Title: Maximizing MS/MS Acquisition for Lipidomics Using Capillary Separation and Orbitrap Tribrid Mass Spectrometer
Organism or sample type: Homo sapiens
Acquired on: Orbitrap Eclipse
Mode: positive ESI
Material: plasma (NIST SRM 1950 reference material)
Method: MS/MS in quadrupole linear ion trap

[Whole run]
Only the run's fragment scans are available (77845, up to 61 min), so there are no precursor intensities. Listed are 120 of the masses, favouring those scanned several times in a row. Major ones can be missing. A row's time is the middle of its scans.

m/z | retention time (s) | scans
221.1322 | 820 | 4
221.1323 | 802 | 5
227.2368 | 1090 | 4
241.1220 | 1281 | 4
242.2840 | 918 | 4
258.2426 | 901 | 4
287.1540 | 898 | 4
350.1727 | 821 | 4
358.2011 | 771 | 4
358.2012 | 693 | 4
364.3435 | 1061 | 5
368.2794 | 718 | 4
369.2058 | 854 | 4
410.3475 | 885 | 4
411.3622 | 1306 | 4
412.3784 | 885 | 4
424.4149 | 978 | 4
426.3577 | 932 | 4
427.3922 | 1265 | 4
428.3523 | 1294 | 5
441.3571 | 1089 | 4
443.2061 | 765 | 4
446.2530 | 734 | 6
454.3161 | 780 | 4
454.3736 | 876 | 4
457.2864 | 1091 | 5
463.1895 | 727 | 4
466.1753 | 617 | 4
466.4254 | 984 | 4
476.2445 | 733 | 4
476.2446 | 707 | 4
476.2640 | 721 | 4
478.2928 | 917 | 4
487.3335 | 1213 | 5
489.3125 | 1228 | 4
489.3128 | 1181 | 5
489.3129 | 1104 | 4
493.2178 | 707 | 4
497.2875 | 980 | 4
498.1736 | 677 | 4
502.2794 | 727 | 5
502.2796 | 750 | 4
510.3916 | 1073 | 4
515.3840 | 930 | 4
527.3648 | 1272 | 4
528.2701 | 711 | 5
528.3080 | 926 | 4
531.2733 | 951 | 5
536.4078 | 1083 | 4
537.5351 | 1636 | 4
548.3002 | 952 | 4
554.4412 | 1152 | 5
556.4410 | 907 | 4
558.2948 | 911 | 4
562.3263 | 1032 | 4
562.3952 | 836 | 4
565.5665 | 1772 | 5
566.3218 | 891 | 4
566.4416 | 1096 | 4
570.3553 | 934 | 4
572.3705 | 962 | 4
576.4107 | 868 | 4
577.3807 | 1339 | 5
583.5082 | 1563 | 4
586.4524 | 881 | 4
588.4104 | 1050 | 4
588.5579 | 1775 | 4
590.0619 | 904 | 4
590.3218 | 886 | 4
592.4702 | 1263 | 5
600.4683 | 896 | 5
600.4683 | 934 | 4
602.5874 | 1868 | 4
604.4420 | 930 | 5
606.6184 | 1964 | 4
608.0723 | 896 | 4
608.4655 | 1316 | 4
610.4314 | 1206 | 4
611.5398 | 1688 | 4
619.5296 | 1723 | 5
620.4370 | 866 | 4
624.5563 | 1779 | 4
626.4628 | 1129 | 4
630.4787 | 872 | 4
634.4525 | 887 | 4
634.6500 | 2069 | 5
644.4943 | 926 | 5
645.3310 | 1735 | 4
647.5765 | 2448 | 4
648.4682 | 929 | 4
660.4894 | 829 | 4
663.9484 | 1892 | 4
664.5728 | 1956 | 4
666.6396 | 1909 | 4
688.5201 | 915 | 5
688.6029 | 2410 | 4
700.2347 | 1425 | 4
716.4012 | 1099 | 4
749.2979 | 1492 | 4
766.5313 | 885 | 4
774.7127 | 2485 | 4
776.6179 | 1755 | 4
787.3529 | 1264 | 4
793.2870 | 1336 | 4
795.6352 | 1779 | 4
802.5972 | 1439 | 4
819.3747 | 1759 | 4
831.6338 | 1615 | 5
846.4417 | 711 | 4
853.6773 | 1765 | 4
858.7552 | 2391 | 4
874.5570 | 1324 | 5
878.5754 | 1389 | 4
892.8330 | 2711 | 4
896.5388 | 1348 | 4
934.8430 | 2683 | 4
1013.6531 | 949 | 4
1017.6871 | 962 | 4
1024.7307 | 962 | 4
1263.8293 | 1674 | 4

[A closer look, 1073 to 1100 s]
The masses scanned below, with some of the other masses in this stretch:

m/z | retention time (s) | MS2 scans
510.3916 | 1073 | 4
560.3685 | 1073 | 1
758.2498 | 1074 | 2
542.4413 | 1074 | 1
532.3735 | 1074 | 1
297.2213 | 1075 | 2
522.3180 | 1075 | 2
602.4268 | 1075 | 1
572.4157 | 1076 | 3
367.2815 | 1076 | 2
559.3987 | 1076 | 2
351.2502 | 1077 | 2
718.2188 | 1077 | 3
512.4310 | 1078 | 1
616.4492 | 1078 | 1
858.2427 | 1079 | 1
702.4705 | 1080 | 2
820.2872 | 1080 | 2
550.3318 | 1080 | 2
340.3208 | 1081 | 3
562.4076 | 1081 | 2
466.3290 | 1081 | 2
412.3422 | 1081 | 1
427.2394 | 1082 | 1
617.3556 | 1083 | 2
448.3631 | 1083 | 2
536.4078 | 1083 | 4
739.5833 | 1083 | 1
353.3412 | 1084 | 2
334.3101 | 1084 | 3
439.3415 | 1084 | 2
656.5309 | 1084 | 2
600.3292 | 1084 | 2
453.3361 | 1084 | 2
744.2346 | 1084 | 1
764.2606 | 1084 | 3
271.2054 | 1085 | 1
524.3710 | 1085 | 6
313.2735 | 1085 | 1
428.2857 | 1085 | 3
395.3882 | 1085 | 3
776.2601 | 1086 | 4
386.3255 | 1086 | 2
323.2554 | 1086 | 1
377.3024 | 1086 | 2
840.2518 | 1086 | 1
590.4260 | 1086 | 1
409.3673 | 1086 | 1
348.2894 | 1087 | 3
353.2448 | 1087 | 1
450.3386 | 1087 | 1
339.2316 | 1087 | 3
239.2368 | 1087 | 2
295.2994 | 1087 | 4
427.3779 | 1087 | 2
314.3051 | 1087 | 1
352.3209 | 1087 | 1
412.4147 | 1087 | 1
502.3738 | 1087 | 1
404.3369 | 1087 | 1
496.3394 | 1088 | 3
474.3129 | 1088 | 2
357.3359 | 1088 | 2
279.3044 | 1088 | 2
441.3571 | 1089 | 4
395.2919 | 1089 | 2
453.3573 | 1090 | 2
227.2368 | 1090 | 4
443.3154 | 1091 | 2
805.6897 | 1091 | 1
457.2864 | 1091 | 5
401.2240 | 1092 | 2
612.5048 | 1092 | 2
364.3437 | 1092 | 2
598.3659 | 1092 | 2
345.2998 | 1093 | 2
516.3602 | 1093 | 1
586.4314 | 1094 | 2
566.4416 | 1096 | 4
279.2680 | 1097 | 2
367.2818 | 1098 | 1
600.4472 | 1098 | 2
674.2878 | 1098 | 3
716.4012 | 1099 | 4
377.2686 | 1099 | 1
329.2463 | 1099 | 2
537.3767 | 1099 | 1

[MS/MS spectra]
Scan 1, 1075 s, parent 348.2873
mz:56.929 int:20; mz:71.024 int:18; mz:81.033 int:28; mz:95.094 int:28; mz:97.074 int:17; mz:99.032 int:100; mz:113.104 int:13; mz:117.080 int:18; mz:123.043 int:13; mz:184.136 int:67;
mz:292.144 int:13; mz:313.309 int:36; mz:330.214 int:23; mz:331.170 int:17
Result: Best ion formula, uncertain: C20H39NNaO2+. Another ion of the same compound would help confirm this.

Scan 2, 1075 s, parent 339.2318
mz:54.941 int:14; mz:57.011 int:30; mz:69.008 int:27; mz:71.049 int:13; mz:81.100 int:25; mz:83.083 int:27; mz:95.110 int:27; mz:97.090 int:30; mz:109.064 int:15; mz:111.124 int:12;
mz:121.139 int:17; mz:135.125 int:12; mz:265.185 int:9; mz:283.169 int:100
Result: Neutral losses: C4H8 to 283.169. Formula: undetermined. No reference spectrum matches.

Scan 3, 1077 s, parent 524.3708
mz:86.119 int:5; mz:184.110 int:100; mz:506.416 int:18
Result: The ion is C26H55NO7P+.
Fragment ions: m/z 184.110 C6H19NO3P+

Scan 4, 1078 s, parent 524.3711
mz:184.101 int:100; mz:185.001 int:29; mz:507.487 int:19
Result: The ion is C26H55NO7P+.

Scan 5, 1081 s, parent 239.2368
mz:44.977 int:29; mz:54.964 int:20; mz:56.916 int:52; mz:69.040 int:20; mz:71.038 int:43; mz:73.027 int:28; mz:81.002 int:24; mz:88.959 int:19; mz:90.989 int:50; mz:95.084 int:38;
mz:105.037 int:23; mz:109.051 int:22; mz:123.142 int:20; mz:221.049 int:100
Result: The ion is C16H31O+. This scan alone may not settle the call. Much of the strong signal is not assigned to this ion.

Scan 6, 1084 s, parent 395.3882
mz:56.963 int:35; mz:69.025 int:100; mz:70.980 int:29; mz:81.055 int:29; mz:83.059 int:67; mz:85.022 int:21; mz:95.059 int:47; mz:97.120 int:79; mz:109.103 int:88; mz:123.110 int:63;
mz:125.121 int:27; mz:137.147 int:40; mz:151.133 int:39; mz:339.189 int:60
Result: The ion is C26H51O2+. This scan alone may not settle the call.

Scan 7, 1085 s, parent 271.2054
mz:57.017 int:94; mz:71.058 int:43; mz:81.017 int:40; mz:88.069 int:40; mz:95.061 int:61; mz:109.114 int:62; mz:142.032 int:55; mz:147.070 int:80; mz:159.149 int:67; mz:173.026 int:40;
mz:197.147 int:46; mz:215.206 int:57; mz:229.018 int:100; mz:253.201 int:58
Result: Formula: undetermined. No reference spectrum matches.

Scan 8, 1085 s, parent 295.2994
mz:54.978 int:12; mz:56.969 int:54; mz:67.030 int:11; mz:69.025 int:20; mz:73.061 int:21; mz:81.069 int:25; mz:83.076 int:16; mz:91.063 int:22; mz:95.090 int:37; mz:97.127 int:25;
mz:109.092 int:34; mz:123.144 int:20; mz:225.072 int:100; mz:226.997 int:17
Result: The ion is C20H39O+. This scan alone may not settle the call. Much of the strong signal is not assigned to this ion.

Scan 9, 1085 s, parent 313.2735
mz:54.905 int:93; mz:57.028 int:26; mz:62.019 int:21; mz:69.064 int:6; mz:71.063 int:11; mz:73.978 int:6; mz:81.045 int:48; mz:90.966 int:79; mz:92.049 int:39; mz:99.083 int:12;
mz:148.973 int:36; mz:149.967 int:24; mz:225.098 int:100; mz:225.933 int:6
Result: Formula: undetermined. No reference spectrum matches.

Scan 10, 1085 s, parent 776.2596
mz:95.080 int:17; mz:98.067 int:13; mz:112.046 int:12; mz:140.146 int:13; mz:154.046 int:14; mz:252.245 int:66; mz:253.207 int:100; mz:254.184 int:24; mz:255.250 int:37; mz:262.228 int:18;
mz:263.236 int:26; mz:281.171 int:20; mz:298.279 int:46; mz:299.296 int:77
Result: Formula: undetermined. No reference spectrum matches.

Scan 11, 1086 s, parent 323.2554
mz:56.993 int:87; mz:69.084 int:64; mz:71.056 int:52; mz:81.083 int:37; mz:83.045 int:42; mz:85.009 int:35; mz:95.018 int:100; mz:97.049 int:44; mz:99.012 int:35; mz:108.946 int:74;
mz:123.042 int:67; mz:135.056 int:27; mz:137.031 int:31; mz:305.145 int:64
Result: Best ion formula, uncertain: C18H36NaO3+. Another ion of the same compound would help confirm this.

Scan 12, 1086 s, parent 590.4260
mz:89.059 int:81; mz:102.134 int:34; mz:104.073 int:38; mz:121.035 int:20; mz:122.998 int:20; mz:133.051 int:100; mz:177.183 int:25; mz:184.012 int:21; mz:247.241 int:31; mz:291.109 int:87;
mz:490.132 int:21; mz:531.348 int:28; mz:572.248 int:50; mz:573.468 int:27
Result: Formula: undetermined. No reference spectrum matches.

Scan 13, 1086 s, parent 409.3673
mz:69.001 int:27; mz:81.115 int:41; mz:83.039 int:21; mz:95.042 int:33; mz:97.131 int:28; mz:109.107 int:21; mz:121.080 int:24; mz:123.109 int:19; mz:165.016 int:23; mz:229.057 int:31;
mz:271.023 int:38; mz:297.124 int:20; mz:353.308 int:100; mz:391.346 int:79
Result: Formula: undetermined. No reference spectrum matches.

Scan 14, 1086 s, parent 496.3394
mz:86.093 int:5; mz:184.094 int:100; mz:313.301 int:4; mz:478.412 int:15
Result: The ion is C24H51NO7P+. This scan alone may not settle the call.

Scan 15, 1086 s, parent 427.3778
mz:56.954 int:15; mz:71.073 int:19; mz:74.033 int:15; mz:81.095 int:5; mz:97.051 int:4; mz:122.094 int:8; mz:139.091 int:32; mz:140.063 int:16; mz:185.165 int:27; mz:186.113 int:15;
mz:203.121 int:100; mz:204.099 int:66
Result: The ion is C26H51O4+. This scan alone may not settle the call. Much of the strong signal is not assigned to this ion.

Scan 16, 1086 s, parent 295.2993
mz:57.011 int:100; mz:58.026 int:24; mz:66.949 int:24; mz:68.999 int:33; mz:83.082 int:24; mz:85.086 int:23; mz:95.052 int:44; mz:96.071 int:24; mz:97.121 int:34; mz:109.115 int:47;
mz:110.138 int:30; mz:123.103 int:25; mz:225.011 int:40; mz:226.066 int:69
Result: The ion is C20H39O+. This scan alone may not settle the call. Much of the strong signal is not assigned to this ion.

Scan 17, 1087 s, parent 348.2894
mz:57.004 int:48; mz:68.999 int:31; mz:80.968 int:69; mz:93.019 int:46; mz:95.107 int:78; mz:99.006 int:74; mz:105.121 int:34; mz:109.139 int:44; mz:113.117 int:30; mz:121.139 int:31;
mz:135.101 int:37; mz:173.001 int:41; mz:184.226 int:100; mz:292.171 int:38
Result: Best ion formula, uncertain: C22H38NO2+. Much of the strong signal is not assigned to this ion.

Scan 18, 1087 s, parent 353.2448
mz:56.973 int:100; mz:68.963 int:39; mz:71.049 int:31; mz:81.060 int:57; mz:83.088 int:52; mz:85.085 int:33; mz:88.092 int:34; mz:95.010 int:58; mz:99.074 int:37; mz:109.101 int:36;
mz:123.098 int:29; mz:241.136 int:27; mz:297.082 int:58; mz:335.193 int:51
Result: Best ion formula, uncertain: C22H34NaO2+. Another ion of the same compound would help confirm this.

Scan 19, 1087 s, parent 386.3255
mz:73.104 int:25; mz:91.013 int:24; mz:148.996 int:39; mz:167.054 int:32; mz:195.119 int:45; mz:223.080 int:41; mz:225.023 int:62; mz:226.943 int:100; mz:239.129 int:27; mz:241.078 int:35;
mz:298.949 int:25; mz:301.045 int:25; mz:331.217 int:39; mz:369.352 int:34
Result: Likely siloxane background ion. This scan alone may not settle the call.

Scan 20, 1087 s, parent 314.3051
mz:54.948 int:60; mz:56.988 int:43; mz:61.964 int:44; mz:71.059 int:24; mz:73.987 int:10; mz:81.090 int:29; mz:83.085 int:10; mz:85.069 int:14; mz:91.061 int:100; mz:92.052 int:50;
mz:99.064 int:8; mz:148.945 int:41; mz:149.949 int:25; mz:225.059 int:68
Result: Best ion formula, uncertain: C19H40NO2+. Much of the strong signal is not assigned to this ion.

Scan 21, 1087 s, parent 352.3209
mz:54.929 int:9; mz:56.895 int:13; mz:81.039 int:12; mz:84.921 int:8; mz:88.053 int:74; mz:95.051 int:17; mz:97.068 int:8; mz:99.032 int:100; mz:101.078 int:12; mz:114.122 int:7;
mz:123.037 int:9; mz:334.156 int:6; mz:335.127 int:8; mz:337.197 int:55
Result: Best ion formula, uncertain: C22H42NO2+.

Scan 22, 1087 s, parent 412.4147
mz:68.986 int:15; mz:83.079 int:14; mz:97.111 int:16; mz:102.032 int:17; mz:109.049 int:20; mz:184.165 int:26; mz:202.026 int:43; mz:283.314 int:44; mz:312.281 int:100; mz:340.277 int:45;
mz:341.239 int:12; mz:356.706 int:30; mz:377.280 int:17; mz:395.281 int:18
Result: Best ion formula, uncertain: C26H54NO2+. Much of the strong signal is not assigned to this ion.

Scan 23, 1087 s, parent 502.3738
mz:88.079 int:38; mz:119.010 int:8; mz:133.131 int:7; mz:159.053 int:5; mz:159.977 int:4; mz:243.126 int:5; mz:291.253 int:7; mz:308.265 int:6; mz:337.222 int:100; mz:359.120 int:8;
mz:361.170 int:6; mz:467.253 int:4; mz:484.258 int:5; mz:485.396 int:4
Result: Best ion formula, uncertain: C27H52NO7+.
Fragment ions: m/z 291.253 C16H35O4+; m/z 337.222 C16H33O7+ (loss of C11H19N)

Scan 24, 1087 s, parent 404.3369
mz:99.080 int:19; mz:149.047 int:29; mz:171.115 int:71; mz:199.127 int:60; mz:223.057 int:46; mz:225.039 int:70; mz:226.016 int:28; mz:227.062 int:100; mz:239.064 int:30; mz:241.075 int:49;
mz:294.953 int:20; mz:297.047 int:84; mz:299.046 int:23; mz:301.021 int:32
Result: Formula: undetermined. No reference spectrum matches.

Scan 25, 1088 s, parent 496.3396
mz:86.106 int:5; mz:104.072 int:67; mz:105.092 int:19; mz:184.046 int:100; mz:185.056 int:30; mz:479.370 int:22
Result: The ion is C24H51NO7P+. This scan alone may not settle the call.

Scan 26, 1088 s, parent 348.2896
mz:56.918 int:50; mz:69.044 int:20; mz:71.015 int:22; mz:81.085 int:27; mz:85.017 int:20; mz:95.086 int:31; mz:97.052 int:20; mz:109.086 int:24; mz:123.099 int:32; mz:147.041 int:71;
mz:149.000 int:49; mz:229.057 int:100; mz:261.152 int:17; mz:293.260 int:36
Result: Best ion formula, uncertain: C22H38NO2+. Much of the strong signal is not assigned to this ion.

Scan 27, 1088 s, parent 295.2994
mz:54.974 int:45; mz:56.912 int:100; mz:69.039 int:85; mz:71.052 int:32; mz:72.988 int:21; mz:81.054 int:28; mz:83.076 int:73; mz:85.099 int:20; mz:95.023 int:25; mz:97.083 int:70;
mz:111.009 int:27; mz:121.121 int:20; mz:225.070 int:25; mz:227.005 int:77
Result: The ion is C20H39O+. This scan alone may not settle the call. Much of the strong signal is not assigned to this ion.

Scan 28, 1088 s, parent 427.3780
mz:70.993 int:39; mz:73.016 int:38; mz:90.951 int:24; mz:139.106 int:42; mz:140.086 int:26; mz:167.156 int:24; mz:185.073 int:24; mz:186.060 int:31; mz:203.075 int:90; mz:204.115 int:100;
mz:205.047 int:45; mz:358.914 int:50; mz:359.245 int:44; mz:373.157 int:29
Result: The ion is C26H51O4+. This scan alone may not settle the call. Much of the strong signal is not assigned to this ion.

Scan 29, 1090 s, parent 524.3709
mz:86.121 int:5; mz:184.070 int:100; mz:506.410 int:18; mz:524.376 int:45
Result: The ion is C26H55NO7P+.

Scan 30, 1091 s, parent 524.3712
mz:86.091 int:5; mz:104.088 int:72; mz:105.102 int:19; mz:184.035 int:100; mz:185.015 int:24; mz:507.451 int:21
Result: Best ion formula, uncertain: C26H55NO7P+. This scan alone may not settle the call.

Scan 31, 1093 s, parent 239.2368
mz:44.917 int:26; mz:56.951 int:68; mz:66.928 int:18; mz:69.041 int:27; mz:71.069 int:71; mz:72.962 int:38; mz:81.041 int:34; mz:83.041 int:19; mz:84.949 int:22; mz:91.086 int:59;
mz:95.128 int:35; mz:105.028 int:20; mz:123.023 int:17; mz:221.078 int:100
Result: The ion is C16H31O+. This scan alone may not settle the call. Much of the strong signal is not assigned to this ion.

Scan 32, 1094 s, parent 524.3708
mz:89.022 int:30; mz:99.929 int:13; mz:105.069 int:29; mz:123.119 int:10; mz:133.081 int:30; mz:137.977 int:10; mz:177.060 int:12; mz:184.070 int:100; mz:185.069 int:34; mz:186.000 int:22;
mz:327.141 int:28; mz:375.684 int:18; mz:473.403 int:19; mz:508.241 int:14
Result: Best ion formula, uncertain: C26H55NO7P+.

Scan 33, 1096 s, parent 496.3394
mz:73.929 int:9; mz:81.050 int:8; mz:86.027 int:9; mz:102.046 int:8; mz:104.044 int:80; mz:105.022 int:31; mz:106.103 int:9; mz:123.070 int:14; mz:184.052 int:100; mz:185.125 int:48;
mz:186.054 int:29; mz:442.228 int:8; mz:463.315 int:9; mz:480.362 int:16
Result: The ion is C24H51NO7P+. This scan alone may not settle the call.

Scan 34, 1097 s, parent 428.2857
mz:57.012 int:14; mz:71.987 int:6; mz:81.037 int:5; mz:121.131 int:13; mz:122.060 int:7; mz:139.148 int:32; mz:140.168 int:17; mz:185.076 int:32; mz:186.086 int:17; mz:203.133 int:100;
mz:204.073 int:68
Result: Formula: undetermined. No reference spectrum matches.

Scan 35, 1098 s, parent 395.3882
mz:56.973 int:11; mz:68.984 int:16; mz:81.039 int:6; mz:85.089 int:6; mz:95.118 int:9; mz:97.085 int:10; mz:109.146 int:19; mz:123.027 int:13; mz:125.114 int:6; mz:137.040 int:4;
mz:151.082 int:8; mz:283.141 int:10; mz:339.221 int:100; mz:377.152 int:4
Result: The ion is C26H51O2+. This scan alone may not settle the call. Much of the strong signal is not assigned to this ion.

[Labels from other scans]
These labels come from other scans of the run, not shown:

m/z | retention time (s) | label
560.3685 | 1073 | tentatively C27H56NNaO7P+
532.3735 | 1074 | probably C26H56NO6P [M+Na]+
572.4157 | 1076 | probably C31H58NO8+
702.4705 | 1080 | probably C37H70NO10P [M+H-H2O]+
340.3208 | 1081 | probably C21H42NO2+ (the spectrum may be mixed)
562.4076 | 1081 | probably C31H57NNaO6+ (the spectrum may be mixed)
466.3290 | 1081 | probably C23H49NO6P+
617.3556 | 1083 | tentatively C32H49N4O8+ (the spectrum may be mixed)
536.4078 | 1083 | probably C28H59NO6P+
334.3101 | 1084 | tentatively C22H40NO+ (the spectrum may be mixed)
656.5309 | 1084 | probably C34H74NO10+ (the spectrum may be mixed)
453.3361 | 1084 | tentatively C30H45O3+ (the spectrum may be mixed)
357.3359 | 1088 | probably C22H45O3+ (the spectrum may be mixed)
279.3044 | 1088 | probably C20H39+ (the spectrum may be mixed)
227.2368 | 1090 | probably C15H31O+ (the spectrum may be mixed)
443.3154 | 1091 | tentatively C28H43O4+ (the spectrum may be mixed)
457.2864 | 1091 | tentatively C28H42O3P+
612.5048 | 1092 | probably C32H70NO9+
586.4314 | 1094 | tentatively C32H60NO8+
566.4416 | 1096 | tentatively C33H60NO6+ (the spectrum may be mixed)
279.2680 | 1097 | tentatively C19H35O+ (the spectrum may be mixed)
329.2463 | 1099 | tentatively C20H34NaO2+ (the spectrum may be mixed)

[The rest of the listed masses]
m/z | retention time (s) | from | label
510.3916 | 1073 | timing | probably [M+H]+ of the molecule that gives 532.3735 (C26H56NO6P)
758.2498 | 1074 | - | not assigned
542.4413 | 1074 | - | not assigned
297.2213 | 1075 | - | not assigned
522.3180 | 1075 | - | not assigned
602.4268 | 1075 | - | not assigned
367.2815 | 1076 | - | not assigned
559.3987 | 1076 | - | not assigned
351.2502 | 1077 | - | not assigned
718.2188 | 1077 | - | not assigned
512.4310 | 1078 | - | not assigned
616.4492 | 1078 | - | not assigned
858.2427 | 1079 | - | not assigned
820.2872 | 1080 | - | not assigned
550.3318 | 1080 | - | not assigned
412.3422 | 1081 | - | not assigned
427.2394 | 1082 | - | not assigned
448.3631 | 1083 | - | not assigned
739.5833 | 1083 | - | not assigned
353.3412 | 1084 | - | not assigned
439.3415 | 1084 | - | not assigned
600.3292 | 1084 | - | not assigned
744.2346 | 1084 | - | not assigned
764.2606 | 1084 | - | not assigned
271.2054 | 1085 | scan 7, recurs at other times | not assigned (perhaps background, or a peak's tail)
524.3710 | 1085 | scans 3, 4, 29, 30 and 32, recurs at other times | C26H55NO7P+ (perhaps background, or a peak's tail)
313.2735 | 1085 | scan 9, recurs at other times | not assigned (perhaps background, or a peak's tail)
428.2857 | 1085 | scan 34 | not assigned
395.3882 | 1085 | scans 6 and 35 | probably C26H51O2+
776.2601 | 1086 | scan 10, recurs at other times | not assigned (perhaps background, or a peak's tail)
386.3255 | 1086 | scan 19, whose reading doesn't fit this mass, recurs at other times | not assigned (perhaps background, or a peak's tail)
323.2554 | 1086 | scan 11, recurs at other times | tentatively C18H36NaO3+ (perhaps background, or a peak's tail)
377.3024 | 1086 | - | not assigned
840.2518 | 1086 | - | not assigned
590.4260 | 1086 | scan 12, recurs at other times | not assigned (perhaps background, or a peak's tail)
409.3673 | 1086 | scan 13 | not assigned
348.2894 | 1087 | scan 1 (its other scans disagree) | tentatively C20H39NNaO2+
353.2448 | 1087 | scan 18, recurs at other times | tentatively C22H34NaO2+ (perhaps background, or a peak's tail)
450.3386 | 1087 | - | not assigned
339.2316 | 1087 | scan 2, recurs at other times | not assigned (perhaps background, or a peak's tail)
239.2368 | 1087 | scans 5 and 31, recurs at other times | probably C16H31O+ (the spectrum may be mixed) (perhaps background, or a peak's tail)
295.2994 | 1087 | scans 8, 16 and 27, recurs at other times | probably C20H39O+ (the spectrum may be mixed) (perhaps background, or a peak's tail)
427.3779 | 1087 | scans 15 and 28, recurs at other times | probably C26H51O4+ (the spectrum may be mixed) (perhaps background, or a peak's tail)
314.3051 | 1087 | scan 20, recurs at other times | tentatively C19H40NO2+ (the spectrum may be mixed) (perhaps background, or a peak's tail)
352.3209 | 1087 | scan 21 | tentatively C22H42NO2+
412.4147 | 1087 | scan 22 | tentatively C26H54NO2+ (the spectrum may be mixed)
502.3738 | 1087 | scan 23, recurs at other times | tentatively C27H52NO7+ (perhaps background, or a peak's tail)
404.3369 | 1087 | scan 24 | not assigned
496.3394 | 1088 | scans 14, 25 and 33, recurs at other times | probably C24H51NO7P+ (perhaps background, or a peak's tail)
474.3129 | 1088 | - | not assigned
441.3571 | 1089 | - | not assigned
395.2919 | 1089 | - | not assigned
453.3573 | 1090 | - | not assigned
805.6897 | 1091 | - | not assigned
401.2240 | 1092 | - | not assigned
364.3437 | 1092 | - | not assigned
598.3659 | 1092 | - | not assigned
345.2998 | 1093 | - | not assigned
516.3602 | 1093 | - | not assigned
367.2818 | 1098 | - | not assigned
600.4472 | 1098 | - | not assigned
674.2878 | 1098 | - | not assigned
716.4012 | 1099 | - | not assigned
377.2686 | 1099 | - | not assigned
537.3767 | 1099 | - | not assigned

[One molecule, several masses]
- At 1074 s, 2 masses probably come from one molecule, C26H56NO6P: 532.3735 [M+Na]+ and 510.3916 [M+H]+.